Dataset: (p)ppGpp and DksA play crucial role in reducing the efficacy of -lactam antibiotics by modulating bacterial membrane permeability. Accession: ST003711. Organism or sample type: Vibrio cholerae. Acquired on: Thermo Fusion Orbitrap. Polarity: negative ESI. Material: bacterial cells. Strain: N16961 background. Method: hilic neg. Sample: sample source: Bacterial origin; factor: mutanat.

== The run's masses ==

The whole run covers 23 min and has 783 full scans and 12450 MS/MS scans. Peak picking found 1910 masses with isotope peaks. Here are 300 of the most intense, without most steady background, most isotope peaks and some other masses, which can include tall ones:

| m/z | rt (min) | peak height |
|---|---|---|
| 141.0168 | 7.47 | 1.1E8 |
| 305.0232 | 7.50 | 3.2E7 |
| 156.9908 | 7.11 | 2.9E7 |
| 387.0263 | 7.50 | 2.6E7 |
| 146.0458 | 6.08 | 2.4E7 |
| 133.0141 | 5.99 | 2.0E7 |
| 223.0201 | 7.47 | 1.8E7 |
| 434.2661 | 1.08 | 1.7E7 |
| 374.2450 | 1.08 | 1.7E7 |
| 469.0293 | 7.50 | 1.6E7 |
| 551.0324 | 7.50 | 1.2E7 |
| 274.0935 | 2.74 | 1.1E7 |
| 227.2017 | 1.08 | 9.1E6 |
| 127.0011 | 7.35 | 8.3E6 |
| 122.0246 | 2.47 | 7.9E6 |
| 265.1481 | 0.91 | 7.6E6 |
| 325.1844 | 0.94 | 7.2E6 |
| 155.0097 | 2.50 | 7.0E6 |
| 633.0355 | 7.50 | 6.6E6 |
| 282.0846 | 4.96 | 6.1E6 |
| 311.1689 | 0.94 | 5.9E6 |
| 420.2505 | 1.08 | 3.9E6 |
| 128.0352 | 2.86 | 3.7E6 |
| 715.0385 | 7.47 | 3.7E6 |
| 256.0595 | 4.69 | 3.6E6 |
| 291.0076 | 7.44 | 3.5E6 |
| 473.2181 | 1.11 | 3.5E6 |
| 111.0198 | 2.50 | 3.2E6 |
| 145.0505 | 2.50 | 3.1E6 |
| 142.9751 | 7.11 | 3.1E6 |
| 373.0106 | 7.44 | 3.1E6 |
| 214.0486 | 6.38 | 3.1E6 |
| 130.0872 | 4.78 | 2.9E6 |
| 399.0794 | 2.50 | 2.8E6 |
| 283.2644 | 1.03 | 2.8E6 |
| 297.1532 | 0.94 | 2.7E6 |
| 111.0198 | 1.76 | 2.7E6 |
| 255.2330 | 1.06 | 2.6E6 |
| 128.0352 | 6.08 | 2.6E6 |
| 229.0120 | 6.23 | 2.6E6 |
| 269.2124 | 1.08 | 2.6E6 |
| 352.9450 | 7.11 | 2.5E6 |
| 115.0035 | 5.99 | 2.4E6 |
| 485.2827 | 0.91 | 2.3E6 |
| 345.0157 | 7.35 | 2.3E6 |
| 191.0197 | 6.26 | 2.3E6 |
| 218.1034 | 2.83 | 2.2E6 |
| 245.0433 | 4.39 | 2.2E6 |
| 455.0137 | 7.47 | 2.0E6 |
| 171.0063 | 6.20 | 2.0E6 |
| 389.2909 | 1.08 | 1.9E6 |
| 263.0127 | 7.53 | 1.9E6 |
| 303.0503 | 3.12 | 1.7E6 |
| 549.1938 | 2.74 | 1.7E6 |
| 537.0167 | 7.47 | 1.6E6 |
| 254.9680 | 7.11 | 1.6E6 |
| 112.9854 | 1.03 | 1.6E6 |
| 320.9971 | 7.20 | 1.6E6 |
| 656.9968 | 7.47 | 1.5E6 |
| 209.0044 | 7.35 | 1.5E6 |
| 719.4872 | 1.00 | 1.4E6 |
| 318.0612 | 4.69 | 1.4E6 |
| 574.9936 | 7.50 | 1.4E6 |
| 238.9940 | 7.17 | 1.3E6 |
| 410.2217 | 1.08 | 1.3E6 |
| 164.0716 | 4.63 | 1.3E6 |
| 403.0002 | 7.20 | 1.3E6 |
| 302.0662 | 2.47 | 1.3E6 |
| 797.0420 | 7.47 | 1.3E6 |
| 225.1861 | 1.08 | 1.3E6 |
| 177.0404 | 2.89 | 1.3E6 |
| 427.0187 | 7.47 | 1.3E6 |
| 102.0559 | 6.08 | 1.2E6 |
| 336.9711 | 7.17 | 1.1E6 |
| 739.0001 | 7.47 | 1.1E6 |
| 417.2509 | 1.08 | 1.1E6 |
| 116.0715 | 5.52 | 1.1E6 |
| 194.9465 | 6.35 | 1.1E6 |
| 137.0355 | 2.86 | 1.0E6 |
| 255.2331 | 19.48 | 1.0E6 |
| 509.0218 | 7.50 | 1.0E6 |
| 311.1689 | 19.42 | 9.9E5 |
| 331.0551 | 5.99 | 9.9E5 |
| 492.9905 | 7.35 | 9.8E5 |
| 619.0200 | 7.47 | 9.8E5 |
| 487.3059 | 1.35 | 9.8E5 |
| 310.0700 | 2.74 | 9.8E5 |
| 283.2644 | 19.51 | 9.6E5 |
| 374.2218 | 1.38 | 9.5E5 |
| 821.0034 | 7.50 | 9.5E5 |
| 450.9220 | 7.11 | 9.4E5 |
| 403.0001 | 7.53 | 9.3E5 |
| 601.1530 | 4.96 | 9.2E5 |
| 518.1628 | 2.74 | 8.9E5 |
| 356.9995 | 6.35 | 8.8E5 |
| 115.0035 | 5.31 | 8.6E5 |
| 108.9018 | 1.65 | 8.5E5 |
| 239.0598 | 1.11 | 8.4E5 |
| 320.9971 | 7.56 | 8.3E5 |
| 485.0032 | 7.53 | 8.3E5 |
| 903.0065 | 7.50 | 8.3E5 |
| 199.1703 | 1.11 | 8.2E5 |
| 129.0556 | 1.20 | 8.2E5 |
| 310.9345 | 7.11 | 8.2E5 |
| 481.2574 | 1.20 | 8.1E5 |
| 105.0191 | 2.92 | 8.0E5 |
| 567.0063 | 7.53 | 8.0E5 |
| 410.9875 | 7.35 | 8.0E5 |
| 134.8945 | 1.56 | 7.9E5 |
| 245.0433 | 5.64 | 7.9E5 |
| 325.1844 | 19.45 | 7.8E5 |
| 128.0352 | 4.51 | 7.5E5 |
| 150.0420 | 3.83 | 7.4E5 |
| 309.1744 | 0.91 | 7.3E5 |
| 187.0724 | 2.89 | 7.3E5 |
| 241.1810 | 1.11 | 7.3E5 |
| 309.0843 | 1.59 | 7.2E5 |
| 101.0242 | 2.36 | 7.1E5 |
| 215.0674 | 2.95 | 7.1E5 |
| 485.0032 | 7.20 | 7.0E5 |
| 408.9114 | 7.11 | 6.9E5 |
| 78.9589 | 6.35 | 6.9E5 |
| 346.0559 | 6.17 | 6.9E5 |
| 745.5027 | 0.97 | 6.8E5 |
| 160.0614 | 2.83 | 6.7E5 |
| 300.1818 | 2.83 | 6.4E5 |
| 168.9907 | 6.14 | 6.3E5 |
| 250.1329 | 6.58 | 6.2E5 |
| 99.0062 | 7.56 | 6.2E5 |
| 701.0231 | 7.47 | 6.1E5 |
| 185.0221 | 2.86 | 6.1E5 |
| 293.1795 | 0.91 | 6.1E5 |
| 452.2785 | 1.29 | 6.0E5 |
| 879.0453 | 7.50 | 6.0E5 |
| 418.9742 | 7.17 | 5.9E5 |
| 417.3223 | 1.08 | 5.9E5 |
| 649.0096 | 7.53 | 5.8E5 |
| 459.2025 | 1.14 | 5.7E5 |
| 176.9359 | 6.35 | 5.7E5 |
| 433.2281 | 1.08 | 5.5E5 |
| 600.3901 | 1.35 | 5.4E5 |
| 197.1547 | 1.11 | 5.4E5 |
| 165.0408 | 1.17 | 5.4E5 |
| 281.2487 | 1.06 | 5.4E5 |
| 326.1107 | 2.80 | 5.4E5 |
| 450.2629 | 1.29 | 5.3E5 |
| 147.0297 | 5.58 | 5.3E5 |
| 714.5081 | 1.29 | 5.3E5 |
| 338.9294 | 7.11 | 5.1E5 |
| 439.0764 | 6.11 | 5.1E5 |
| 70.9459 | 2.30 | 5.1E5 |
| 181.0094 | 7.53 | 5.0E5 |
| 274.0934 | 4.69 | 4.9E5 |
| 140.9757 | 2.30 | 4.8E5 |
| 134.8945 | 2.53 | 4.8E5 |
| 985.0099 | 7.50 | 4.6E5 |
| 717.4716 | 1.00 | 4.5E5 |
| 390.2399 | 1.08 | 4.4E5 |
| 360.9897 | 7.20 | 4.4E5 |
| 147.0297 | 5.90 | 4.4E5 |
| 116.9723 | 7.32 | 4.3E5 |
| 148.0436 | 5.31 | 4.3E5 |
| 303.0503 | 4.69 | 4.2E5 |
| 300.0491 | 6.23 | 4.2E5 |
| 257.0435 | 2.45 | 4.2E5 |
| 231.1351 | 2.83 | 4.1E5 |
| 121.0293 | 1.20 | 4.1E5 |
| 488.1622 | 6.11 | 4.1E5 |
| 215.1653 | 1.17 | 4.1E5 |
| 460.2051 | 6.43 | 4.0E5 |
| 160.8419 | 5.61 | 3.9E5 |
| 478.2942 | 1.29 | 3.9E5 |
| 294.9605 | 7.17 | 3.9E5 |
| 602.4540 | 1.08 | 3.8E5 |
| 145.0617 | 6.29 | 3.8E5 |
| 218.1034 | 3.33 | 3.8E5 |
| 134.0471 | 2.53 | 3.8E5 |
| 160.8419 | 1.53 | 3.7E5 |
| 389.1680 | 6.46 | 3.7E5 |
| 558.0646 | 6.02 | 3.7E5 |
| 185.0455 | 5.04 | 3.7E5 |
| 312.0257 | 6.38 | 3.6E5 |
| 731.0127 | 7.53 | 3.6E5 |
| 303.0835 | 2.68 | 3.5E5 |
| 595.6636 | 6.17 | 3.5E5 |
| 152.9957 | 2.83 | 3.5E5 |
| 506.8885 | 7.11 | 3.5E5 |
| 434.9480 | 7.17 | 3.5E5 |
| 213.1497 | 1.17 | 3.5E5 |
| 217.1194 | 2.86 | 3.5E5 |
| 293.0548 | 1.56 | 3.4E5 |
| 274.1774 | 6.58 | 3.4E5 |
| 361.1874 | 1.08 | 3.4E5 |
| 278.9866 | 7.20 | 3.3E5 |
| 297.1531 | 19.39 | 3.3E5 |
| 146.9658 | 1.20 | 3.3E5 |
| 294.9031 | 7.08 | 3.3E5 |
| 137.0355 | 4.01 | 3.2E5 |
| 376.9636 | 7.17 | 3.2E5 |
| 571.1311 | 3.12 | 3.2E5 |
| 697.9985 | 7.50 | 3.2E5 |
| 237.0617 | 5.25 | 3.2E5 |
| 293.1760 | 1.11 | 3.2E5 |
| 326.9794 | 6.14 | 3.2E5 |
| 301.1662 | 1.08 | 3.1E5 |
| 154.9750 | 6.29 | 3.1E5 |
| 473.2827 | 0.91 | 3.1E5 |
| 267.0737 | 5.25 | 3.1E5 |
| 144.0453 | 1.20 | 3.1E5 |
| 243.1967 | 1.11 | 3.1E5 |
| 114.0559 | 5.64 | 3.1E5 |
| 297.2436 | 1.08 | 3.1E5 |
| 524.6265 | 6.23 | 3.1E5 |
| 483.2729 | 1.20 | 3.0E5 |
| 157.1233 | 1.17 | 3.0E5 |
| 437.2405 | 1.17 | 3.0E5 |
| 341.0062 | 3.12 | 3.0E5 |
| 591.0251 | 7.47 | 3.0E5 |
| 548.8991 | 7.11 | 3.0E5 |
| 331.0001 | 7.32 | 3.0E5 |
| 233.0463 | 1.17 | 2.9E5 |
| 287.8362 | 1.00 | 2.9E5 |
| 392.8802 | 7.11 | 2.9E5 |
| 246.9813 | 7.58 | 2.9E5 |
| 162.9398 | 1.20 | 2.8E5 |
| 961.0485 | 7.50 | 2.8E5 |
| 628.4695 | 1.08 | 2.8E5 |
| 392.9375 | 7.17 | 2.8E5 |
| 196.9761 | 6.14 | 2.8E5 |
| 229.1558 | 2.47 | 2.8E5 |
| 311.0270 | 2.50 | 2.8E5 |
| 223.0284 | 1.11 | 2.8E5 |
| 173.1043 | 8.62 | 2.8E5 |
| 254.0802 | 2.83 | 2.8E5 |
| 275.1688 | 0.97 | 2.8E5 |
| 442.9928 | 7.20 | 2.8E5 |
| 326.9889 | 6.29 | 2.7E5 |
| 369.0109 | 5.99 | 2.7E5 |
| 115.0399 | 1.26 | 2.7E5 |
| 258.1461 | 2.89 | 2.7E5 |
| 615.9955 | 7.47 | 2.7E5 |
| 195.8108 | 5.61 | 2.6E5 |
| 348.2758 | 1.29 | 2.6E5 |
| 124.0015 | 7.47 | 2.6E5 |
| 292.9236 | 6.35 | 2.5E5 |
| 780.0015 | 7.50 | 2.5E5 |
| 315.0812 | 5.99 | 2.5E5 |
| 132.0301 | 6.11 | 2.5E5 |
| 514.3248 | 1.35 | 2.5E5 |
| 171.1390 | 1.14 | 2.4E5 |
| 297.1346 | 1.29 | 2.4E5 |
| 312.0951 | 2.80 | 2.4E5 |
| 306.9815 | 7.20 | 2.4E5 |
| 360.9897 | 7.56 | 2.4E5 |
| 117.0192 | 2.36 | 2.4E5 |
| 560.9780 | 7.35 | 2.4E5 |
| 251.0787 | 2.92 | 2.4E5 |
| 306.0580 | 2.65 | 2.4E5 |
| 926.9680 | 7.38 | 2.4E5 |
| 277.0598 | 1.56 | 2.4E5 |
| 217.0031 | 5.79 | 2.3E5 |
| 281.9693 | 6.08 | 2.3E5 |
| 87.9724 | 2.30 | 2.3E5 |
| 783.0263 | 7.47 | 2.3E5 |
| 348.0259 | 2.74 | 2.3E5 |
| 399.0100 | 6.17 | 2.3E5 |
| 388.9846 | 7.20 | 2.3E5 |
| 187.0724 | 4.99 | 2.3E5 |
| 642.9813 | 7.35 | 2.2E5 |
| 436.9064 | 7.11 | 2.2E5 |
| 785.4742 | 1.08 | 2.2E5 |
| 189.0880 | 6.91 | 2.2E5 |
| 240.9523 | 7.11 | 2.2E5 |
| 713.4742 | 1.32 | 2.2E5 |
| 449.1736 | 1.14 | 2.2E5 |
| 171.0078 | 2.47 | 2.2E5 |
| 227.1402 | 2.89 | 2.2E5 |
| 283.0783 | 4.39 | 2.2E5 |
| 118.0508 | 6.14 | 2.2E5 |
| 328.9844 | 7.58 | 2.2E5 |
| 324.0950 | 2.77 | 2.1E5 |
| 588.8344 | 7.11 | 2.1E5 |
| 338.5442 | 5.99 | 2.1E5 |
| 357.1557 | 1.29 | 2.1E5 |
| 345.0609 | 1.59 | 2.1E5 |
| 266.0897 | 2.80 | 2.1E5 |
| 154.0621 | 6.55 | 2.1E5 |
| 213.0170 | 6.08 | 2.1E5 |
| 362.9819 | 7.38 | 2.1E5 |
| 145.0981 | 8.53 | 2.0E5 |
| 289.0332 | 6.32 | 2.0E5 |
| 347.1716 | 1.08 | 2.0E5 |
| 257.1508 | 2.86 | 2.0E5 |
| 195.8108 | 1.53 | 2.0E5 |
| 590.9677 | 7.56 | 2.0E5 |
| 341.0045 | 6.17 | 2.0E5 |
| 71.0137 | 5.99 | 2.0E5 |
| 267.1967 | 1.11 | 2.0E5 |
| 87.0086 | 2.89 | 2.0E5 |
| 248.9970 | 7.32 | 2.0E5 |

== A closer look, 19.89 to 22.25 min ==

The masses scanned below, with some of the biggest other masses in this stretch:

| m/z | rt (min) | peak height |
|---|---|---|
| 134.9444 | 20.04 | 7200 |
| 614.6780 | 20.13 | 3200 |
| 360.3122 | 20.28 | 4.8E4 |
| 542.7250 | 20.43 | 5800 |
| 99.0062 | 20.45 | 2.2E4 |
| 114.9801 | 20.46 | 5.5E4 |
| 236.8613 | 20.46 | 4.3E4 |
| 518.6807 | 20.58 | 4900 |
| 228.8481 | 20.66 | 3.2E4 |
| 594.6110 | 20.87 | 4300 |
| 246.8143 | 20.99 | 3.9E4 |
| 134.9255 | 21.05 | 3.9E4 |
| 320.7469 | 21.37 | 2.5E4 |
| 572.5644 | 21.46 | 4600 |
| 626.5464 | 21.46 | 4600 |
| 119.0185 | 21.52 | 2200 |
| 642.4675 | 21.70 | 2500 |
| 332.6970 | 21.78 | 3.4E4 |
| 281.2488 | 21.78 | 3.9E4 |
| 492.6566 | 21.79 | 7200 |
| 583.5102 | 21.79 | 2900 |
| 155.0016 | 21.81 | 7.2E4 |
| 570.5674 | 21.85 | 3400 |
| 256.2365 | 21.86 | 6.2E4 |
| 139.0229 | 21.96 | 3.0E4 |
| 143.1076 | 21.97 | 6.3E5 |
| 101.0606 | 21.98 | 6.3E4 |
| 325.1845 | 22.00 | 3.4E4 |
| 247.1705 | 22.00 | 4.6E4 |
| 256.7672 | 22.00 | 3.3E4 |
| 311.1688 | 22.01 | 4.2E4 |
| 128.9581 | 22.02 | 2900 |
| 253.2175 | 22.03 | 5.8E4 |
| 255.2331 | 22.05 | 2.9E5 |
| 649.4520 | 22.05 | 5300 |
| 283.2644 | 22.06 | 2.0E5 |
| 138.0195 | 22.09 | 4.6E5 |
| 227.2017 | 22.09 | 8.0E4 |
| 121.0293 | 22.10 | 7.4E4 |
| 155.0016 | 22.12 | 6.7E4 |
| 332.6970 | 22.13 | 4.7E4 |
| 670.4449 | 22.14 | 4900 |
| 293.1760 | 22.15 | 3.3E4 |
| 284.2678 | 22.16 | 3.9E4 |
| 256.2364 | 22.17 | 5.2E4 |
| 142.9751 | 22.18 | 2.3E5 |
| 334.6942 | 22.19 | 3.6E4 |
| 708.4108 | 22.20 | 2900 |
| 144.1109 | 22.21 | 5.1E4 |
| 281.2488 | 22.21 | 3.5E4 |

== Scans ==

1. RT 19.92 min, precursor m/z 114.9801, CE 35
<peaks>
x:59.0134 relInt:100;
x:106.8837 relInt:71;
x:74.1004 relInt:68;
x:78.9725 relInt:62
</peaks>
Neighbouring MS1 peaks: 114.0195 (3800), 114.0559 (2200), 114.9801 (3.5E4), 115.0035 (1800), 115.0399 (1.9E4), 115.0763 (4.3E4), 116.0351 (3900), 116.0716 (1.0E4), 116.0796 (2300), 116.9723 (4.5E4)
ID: Ion formula probably CH4ClO4-. This ion alone may not settle the call. Some main peaks are unassigned, so the spectrum may be mixed. The spectrum may be mixed.

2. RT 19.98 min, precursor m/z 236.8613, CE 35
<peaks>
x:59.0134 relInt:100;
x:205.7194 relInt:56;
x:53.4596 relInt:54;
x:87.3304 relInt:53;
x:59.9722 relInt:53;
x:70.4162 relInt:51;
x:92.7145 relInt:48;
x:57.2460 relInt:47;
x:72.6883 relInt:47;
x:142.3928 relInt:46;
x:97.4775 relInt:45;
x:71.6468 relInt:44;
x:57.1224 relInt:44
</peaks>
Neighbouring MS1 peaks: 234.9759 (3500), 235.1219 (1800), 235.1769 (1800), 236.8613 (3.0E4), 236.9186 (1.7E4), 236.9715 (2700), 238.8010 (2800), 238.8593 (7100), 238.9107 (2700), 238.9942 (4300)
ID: Likely inorganic or metal-containing ion. A better scan would help confirm this.

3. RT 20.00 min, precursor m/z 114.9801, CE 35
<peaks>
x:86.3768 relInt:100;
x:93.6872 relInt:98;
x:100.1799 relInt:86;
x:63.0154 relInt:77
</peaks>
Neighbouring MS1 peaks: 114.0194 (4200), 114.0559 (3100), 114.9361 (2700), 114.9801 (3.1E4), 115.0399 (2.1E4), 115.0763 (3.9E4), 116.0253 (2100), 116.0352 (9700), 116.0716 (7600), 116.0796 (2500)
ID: Ion formula probably CH4ClO4-. This ion alone may not settle the call. Some main peaks are unassigned, so the spectrum may be mixed. The spectrum may be mixed.

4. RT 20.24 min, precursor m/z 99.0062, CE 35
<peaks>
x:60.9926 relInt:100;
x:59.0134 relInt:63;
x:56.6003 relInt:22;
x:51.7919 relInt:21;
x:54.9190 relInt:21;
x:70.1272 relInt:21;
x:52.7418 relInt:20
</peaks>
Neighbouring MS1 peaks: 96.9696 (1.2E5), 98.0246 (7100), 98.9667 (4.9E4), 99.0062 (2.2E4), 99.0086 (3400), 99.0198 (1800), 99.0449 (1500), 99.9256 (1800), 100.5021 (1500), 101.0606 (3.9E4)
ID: Likely salt cluster ion: C2H4O3Na-. A better scan would help confirm this. The spectrum may be mixed.

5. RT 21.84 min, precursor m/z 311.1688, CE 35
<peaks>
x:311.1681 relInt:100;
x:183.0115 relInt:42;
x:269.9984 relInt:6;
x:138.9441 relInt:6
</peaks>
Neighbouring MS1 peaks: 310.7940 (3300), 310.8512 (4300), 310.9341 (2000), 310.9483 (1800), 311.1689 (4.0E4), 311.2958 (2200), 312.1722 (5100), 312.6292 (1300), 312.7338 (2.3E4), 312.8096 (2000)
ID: Ion formula probably C17H27O3S-.
Possible structures for C17H28O3S [M-H]- (probability):
- C11-LAS, CCCCCCC(CCCC)c1ccc(S(=O)(=O)O)cc1: 0.28
- 4-undecan-3-ylbenzenesulfonic acid, CCCCCCCCC(CC)c1ccc(S(=O)(=O)O)cc1: 0.10
- 4-undecylbenzenesulfonic acid, CCCCCCCCCCCc1ccc(S(=O)(=O)O)cc1: 0.03
- something else: 0.59
Peaks:
- m/z 183.0115 C8H7O3S- loss of C9H20
- m/z 311.1681 C17H27O3S- (precursor)

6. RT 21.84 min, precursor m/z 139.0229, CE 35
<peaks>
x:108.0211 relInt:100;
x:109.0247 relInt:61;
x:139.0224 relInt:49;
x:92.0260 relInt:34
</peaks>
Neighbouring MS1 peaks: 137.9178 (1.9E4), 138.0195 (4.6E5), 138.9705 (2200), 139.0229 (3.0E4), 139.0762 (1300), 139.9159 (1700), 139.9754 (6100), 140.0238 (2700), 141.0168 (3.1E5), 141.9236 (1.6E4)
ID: The ion is C6H4NO3-. What was isolated is the M+1 isotope of that ion.

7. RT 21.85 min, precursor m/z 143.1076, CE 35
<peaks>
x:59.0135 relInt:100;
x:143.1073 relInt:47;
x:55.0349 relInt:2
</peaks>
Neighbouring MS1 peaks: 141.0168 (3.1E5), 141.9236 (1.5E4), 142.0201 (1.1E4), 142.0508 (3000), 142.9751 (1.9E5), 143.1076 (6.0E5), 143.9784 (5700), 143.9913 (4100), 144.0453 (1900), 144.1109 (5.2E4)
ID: Ion C8H15O2-, likely [M-H]- of C8H16O2; structure open.
Possible structures for C8H16O2 [M-H]- (probability):
- Hexyl acetate, CCCCCCOC(C)=O: 0.25
- something else: 0.75
Peaks:
- m/z 59.0135 C2H3O2- loss of C6H12
- m/z 143.1073 C8H15O2- (precursor)

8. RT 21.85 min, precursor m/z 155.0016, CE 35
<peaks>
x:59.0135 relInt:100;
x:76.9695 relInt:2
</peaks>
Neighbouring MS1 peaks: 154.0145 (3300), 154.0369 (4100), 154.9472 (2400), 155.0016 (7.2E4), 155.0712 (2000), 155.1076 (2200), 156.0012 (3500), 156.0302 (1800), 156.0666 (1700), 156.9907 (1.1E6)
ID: Ion formula probably C3H7O5S-. The call may need more than this one scan.
Possible structures for C3H8O5S [M-H]- (probability):
- LLQ, O=S(=O)(O)CC(O)CO: 0.45
- 2,2-dihydroxypropane-1-sulfonic acid, CC(O)(O)CS(=O)(=O)O: 0.03
- something else: 0.52
Peaks:
- m/z 59.0135 C2H3O2- loss of CH4O3S

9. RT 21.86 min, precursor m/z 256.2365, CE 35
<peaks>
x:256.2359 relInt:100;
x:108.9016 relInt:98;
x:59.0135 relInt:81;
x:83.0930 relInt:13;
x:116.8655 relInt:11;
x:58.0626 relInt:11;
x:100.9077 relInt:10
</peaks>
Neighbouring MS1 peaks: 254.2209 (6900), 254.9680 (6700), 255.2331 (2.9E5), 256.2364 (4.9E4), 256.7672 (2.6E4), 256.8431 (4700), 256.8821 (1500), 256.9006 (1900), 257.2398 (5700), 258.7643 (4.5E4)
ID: The ion is C16H31O2-. What was isolated is the M+1 isotope of that ion.

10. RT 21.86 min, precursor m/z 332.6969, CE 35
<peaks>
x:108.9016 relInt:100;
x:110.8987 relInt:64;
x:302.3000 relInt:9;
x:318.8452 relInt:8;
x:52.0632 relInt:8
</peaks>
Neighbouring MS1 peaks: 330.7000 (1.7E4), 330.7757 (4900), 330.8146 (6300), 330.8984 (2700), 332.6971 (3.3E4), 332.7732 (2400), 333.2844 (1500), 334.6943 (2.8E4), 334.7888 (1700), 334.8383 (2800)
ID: Likely inorganic or metal-containing ion.

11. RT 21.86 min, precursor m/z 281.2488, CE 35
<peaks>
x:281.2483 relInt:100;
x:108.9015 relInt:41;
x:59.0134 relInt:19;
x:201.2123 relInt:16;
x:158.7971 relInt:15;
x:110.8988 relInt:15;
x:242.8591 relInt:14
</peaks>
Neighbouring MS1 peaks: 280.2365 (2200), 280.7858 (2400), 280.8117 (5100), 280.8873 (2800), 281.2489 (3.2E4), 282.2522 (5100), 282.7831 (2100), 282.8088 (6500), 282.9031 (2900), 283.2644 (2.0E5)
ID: The ion is C18H33O2-. A better scan would help confirm this.

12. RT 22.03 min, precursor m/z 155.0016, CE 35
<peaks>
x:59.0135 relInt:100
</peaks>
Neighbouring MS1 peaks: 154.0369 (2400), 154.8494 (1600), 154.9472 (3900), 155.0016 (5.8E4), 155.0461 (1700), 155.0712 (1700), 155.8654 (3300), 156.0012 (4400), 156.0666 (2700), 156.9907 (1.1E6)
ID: Ion formula probably C3H7O5S-. The call may need more than this one scan.
Possible structures for C3H8O5S [M-H]- (probability):
- LLQ, O=S(=O)(O)CC(O)CO: 0.45
- 2,2-dihydroxypropane-1-sulfonic acid, CC(O)(O)CS(=O)(=O)O: 0.03
- something else: 0.52
Peaks:
- m/z 59.0135 C2H3O2- loss of CH4O3S

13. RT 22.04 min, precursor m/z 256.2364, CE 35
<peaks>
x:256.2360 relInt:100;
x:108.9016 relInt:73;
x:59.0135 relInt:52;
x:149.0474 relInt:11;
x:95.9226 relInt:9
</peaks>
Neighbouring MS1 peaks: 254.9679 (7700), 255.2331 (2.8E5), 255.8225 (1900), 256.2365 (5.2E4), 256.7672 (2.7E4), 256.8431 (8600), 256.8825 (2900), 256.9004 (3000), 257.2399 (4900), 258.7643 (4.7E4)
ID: The ion is C16H31O2-. What was isolated is the M+1 isotope of that ion.

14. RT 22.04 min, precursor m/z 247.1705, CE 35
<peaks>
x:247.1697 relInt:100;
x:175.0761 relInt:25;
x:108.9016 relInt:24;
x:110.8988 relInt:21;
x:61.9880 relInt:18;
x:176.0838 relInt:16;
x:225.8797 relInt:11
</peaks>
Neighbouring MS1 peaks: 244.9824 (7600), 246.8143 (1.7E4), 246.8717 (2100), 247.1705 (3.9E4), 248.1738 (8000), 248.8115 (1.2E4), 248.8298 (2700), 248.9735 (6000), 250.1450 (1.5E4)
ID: Ion formula probably C16H23O2-.

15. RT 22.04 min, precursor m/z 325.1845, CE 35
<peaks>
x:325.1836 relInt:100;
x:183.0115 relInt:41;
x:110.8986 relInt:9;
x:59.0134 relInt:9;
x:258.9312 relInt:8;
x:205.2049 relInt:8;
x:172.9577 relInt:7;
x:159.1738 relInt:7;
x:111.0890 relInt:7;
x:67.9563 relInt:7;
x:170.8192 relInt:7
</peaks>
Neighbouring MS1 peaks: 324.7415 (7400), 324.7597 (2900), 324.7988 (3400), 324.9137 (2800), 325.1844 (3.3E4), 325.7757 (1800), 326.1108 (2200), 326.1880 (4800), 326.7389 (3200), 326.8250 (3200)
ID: The ion is C18H29O3S-. A better scan would help confirm this.

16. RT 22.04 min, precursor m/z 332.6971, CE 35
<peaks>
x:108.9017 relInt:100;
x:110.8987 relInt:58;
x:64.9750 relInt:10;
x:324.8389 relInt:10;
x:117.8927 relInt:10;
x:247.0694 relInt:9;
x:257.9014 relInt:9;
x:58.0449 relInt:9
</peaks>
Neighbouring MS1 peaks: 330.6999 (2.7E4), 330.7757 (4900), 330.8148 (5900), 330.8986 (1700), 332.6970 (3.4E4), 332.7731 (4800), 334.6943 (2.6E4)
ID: Likely inorganic or metal-containing ion.

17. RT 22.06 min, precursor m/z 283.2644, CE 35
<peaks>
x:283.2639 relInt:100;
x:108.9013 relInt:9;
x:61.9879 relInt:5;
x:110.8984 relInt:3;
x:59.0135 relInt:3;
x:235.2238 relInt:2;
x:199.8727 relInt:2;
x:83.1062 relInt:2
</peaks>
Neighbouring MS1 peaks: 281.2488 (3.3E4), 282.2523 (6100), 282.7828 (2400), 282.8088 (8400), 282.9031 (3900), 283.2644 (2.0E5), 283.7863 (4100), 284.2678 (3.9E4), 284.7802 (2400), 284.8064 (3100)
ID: Ion formula probably C18H35O2-.

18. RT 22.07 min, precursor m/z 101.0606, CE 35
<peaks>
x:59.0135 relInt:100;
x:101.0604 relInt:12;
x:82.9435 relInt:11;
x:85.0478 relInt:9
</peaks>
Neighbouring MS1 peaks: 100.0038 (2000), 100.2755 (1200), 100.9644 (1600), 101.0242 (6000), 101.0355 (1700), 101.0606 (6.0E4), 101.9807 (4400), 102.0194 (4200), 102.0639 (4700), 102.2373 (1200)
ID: Ion C5H9O2-, likely [M-H]- of C5H10O2; structure open.
Peaks:
- m/z 59.0135 C2H3O2- loss of C3H6
- m/z 101.0604 C5H9O2- (precursor)

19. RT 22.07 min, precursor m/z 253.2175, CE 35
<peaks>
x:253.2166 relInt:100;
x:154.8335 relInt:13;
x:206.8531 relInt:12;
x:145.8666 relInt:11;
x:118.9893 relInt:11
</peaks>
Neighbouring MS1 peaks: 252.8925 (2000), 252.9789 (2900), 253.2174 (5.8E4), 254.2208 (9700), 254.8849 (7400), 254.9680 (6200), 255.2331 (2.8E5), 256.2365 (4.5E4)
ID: Ion formula probably C16H29O2-.

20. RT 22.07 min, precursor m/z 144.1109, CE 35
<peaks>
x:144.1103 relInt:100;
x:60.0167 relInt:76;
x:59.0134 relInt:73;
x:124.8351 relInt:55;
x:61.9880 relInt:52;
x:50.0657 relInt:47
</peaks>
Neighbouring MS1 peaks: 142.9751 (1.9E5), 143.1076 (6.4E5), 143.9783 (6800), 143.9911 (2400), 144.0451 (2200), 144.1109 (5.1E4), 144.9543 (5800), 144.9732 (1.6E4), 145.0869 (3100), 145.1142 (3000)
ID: The ion is C8H15O2-. What was isolated is the M+1 isotope of that ion.

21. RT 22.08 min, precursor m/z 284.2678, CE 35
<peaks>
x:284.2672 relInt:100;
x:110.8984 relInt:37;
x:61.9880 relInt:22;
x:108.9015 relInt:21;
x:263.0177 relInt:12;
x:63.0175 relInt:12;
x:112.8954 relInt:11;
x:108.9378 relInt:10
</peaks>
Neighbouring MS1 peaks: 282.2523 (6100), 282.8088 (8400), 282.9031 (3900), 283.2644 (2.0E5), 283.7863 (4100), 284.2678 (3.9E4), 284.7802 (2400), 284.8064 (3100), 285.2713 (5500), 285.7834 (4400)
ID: Ion formula probably C18H35O2-. What was isolated is the M+1 isotope of that ion.

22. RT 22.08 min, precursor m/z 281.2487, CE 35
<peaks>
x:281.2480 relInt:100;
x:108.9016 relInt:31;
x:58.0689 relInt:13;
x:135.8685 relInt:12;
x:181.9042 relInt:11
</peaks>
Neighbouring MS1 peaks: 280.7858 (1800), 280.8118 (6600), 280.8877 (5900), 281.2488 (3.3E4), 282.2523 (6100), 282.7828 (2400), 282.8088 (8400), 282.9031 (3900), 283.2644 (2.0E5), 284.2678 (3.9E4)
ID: Ion formula probably C18H33O2-.

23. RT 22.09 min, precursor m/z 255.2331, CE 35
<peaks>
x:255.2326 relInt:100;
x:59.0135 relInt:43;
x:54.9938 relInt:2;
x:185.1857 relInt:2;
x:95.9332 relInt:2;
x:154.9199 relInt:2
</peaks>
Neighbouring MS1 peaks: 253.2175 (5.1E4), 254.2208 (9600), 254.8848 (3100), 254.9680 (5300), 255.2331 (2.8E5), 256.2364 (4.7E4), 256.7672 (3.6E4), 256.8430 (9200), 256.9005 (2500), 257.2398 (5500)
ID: Ion C16H31O2-, likely [M-H]- of C16H32O2; structure open.
Possible structures for C16H32O2 [M-H]- (probability):
- tetradecan-2-yl acetate, CCCCCCCCCCCCC(C)OC(C)=O: 0.09
- tetradecan-6-yl acetate, CCCCCCCCC(CCCCC)OC(C)=O: 0.07
- tetradecan-7-yl acetate, CCCCCCCC(CCCCCC)OC(C)=O: 0.07
- something else: 0.77
Peaks:
- m/z 59.0135 C2H3O2- loss of C14H28
- m/z 255.2326 C16H31O2- (precursor)

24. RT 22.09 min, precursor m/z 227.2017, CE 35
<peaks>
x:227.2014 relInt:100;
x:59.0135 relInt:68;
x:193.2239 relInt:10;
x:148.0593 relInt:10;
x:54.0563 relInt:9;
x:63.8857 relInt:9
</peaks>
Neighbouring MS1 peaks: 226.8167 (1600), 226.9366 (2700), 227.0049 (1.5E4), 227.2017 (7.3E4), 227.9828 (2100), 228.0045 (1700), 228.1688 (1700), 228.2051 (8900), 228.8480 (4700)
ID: Ion C14H27O2-, likely [M-H]- of C14H28O2; structure open.
Possible structures for C14H28O2 [M-H]- (probability):
- Dodecyl acetate, CCCCCCCCCCCCOC(C)=O: 0.25
- dodecan-6-yl acetate, CCCCCCC(CCCCC)OC(C)=O: 0.03
- something else: 0.72
Peaks:
- m/z 59.0135 C2H3O2- loss of C12H24
- m/z 227.2014 C14H27O2- (precursor)

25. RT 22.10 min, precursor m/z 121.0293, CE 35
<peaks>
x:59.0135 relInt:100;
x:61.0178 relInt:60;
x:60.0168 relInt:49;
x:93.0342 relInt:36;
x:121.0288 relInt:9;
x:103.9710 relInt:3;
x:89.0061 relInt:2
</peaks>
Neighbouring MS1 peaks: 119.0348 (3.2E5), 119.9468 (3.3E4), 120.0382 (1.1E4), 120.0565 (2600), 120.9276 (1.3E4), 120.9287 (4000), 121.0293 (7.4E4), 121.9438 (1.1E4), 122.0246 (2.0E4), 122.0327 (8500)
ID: Ion C7H5O2-, likely [M-H]- of C7H6O2; structure open.

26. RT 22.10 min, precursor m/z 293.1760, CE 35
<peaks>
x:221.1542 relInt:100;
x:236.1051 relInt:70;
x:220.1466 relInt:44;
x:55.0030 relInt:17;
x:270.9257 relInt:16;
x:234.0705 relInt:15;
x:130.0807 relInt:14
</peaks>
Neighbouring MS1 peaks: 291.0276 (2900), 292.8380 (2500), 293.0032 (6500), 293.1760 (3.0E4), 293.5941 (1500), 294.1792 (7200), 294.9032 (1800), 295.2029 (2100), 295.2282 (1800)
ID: Formula candidates: C17H25O4-, score 0.83. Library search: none.

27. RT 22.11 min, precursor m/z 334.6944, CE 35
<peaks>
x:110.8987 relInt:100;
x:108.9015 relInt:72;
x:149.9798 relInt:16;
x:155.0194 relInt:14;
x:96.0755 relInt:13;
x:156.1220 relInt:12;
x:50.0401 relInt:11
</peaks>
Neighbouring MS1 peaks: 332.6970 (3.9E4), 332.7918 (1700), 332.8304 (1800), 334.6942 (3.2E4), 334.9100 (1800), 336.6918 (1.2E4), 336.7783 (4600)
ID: Likely inorganic or metal-containing ion. A better scan would help confirm this.

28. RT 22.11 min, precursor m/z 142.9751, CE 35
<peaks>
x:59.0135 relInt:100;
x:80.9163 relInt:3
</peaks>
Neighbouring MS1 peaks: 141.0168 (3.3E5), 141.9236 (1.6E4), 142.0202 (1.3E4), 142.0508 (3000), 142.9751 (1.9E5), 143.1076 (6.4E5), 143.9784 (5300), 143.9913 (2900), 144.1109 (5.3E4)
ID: Ion formula probably C2H4ClO5-. This ion alone may not settle the call. The spectrum may be mixed.

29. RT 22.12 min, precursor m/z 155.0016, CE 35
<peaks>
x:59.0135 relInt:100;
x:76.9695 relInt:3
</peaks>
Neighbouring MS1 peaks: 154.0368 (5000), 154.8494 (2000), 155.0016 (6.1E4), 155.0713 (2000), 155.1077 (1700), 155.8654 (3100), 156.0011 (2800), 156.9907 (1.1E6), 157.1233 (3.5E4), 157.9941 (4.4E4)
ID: Ion formula probably C3H7O5S-. The call may need more than this one scan.
Possible structures for C3H8O5S [M-H]- (probability):
- LLQ, O=S(=O)(O)CC(O)CO: 0.45
- 2,2-dihydroxypropane-1-sulfonic acid, CC(O)(O)CS(=O)(=O)O: 0.03
- something else: 0.52
Peaks:
- m/z 59.0135 C2H3O2- loss of CH4O3S

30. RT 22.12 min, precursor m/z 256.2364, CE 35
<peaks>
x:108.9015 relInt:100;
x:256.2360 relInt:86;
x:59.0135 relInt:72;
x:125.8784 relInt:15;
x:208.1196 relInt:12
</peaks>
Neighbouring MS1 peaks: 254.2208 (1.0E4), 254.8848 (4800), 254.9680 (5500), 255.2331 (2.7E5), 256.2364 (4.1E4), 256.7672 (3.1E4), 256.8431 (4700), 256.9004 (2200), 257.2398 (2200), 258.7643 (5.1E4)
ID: The ion is C16H31O2-. What was isolated is the M+1 isotope of that ion.

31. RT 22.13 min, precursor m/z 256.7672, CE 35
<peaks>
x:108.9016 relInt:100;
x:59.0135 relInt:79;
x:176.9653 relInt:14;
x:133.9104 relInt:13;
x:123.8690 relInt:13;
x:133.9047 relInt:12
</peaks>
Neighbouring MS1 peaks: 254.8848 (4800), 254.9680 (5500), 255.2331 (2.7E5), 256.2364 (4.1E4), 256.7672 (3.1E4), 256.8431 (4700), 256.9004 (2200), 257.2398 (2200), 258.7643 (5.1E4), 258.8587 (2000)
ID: Likely inorganic or metal-containing ion. The spectrum may be mixed.

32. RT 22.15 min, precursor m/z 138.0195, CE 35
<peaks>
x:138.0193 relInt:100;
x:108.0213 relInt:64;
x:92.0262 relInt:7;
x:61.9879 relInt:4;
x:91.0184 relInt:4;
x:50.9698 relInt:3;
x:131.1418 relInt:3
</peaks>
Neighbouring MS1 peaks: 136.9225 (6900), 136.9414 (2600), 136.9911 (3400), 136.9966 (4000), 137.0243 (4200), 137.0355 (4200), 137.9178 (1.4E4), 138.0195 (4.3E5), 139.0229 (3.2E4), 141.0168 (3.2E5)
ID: Ion C6H4NO3-, likely [M-H]- of C6H5NO3; structure open.

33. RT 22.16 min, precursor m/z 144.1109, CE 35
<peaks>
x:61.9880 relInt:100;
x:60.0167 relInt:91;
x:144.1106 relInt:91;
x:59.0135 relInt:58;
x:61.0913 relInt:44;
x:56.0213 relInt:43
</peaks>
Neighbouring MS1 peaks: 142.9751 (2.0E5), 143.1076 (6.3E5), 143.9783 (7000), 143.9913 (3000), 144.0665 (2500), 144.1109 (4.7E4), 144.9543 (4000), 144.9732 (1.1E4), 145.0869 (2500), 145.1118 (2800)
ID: The ion is C8H15O2-. What was isolated is the M+1 isotope of that ion.

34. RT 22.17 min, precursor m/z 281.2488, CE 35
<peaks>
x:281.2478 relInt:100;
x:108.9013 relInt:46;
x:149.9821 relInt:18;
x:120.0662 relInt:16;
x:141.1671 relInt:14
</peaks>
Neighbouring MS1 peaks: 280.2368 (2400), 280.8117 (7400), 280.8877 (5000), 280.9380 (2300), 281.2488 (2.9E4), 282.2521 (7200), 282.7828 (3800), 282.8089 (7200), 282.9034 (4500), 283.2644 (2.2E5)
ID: Ion formula probably C18H33O2-.

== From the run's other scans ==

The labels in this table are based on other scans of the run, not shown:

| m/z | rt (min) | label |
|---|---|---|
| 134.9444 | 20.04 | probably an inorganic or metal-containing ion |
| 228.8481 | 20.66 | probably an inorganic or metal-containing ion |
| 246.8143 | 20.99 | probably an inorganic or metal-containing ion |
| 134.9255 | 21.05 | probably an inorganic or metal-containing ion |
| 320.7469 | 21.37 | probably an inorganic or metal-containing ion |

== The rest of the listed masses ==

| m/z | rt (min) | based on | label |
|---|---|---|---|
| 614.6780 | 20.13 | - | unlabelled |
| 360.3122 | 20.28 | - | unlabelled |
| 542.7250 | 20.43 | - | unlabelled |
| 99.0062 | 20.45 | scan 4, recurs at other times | probably a salt cluster ion (perhaps background, or a peak's tail) |
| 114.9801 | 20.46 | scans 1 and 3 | tentatively CH4ClO4- (the spectrum may be mixed) |
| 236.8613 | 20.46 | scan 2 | probably an inorganic or metal-containing ion |
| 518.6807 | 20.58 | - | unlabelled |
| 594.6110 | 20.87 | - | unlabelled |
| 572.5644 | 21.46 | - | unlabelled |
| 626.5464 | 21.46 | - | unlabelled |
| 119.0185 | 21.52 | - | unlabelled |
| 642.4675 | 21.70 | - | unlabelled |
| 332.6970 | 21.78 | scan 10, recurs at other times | probably an inorganic or metal-containing ion (perhaps background, or a peak's tail) |
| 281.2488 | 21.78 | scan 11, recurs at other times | probably C18H33O2- (perhaps background, or a peak's tail) |
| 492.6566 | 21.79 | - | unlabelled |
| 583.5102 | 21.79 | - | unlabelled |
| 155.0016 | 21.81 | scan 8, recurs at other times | tentatively C3H7O5S- (perhaps background, or a peak's tail) |
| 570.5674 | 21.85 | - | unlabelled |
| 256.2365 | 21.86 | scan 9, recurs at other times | perhaps an isotope peak of C16H31O2- (perhaps background, or a peak's tail) |
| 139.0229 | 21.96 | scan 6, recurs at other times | perhaps an isotope peak of C6H4NO3- (perhaps background, or a peak's tail) |
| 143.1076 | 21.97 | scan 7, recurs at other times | probably C8H16O2 [M-H]- (perhaps background, or a peak's tail) |
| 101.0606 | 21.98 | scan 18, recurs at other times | probably C5H10O2 [M-H]- (perhaps background, or a peak's tail) |
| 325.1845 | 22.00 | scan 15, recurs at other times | probably C18H29O3S- (perhaps background, or a peak's tail) |
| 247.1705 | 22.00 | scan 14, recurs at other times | tentatively C16H23O2- (perhaps background, or a peak's tail) |
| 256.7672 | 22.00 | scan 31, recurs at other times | probably an inorganic or metal-containing ion (perhaps background, or a peak's tail) |
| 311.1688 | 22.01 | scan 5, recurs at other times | tentatively C17H27O3S- (perhaps background, or a peak's tail) |
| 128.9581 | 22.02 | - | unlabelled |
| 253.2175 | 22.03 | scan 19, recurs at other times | tentatively C16H29O2- (perhaps background, or a peak's tail) |
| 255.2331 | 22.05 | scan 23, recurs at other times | probably C16H32O2 [M-H]- (perhaps background, or a peak's tail) |
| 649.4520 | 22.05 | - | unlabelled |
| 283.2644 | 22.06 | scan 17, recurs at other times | tentatively C18H35O2- (perhaps background, or a peak's tail) |
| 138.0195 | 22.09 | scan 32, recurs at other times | probably C6H5NO3 [M-H]- (perhaps background, or a peak's tail) |
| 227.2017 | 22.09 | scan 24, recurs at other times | probably C14H28O2 [M-H]- (perhaps background, or a peak's tail) |
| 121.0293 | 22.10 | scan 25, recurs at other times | probably C7H6O2 [M-H]- (perhaps background, or a peak's tail) |
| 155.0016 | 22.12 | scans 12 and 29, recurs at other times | tentatively C3H7O5S- (perhaps background, or a peak's tail) |
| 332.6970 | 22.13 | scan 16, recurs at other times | probably an inorganic or metal-containing ion (perhaps background, or a peak's tail) |
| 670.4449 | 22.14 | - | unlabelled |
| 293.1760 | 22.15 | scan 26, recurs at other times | unlabelled (perhaps background, or a peak's tail) |
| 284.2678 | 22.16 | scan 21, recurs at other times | perhaps an isotope peak of C18H35O2- (perhaps background, or a peak's tail) |
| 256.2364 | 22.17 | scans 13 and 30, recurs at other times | perhaps an isotope peak of C16H31O2- (perhaps background, or a peak's tail) |
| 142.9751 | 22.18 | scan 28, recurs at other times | tentatively C2H4ClO5- (the spectrum may be mixed) (perhaps background, or a peak's tail) |
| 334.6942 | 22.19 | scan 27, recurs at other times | probably an inorganic or metal-containing ion (perhaps background, or a peak's tail) |
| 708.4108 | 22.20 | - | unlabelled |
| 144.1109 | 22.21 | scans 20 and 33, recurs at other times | perhaps an isotope peak of C8H15O2- (perhaps background, or a peak's tail) |
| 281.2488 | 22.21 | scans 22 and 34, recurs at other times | tentatively C18H33O2- (perhaps background, or a peak's tail) |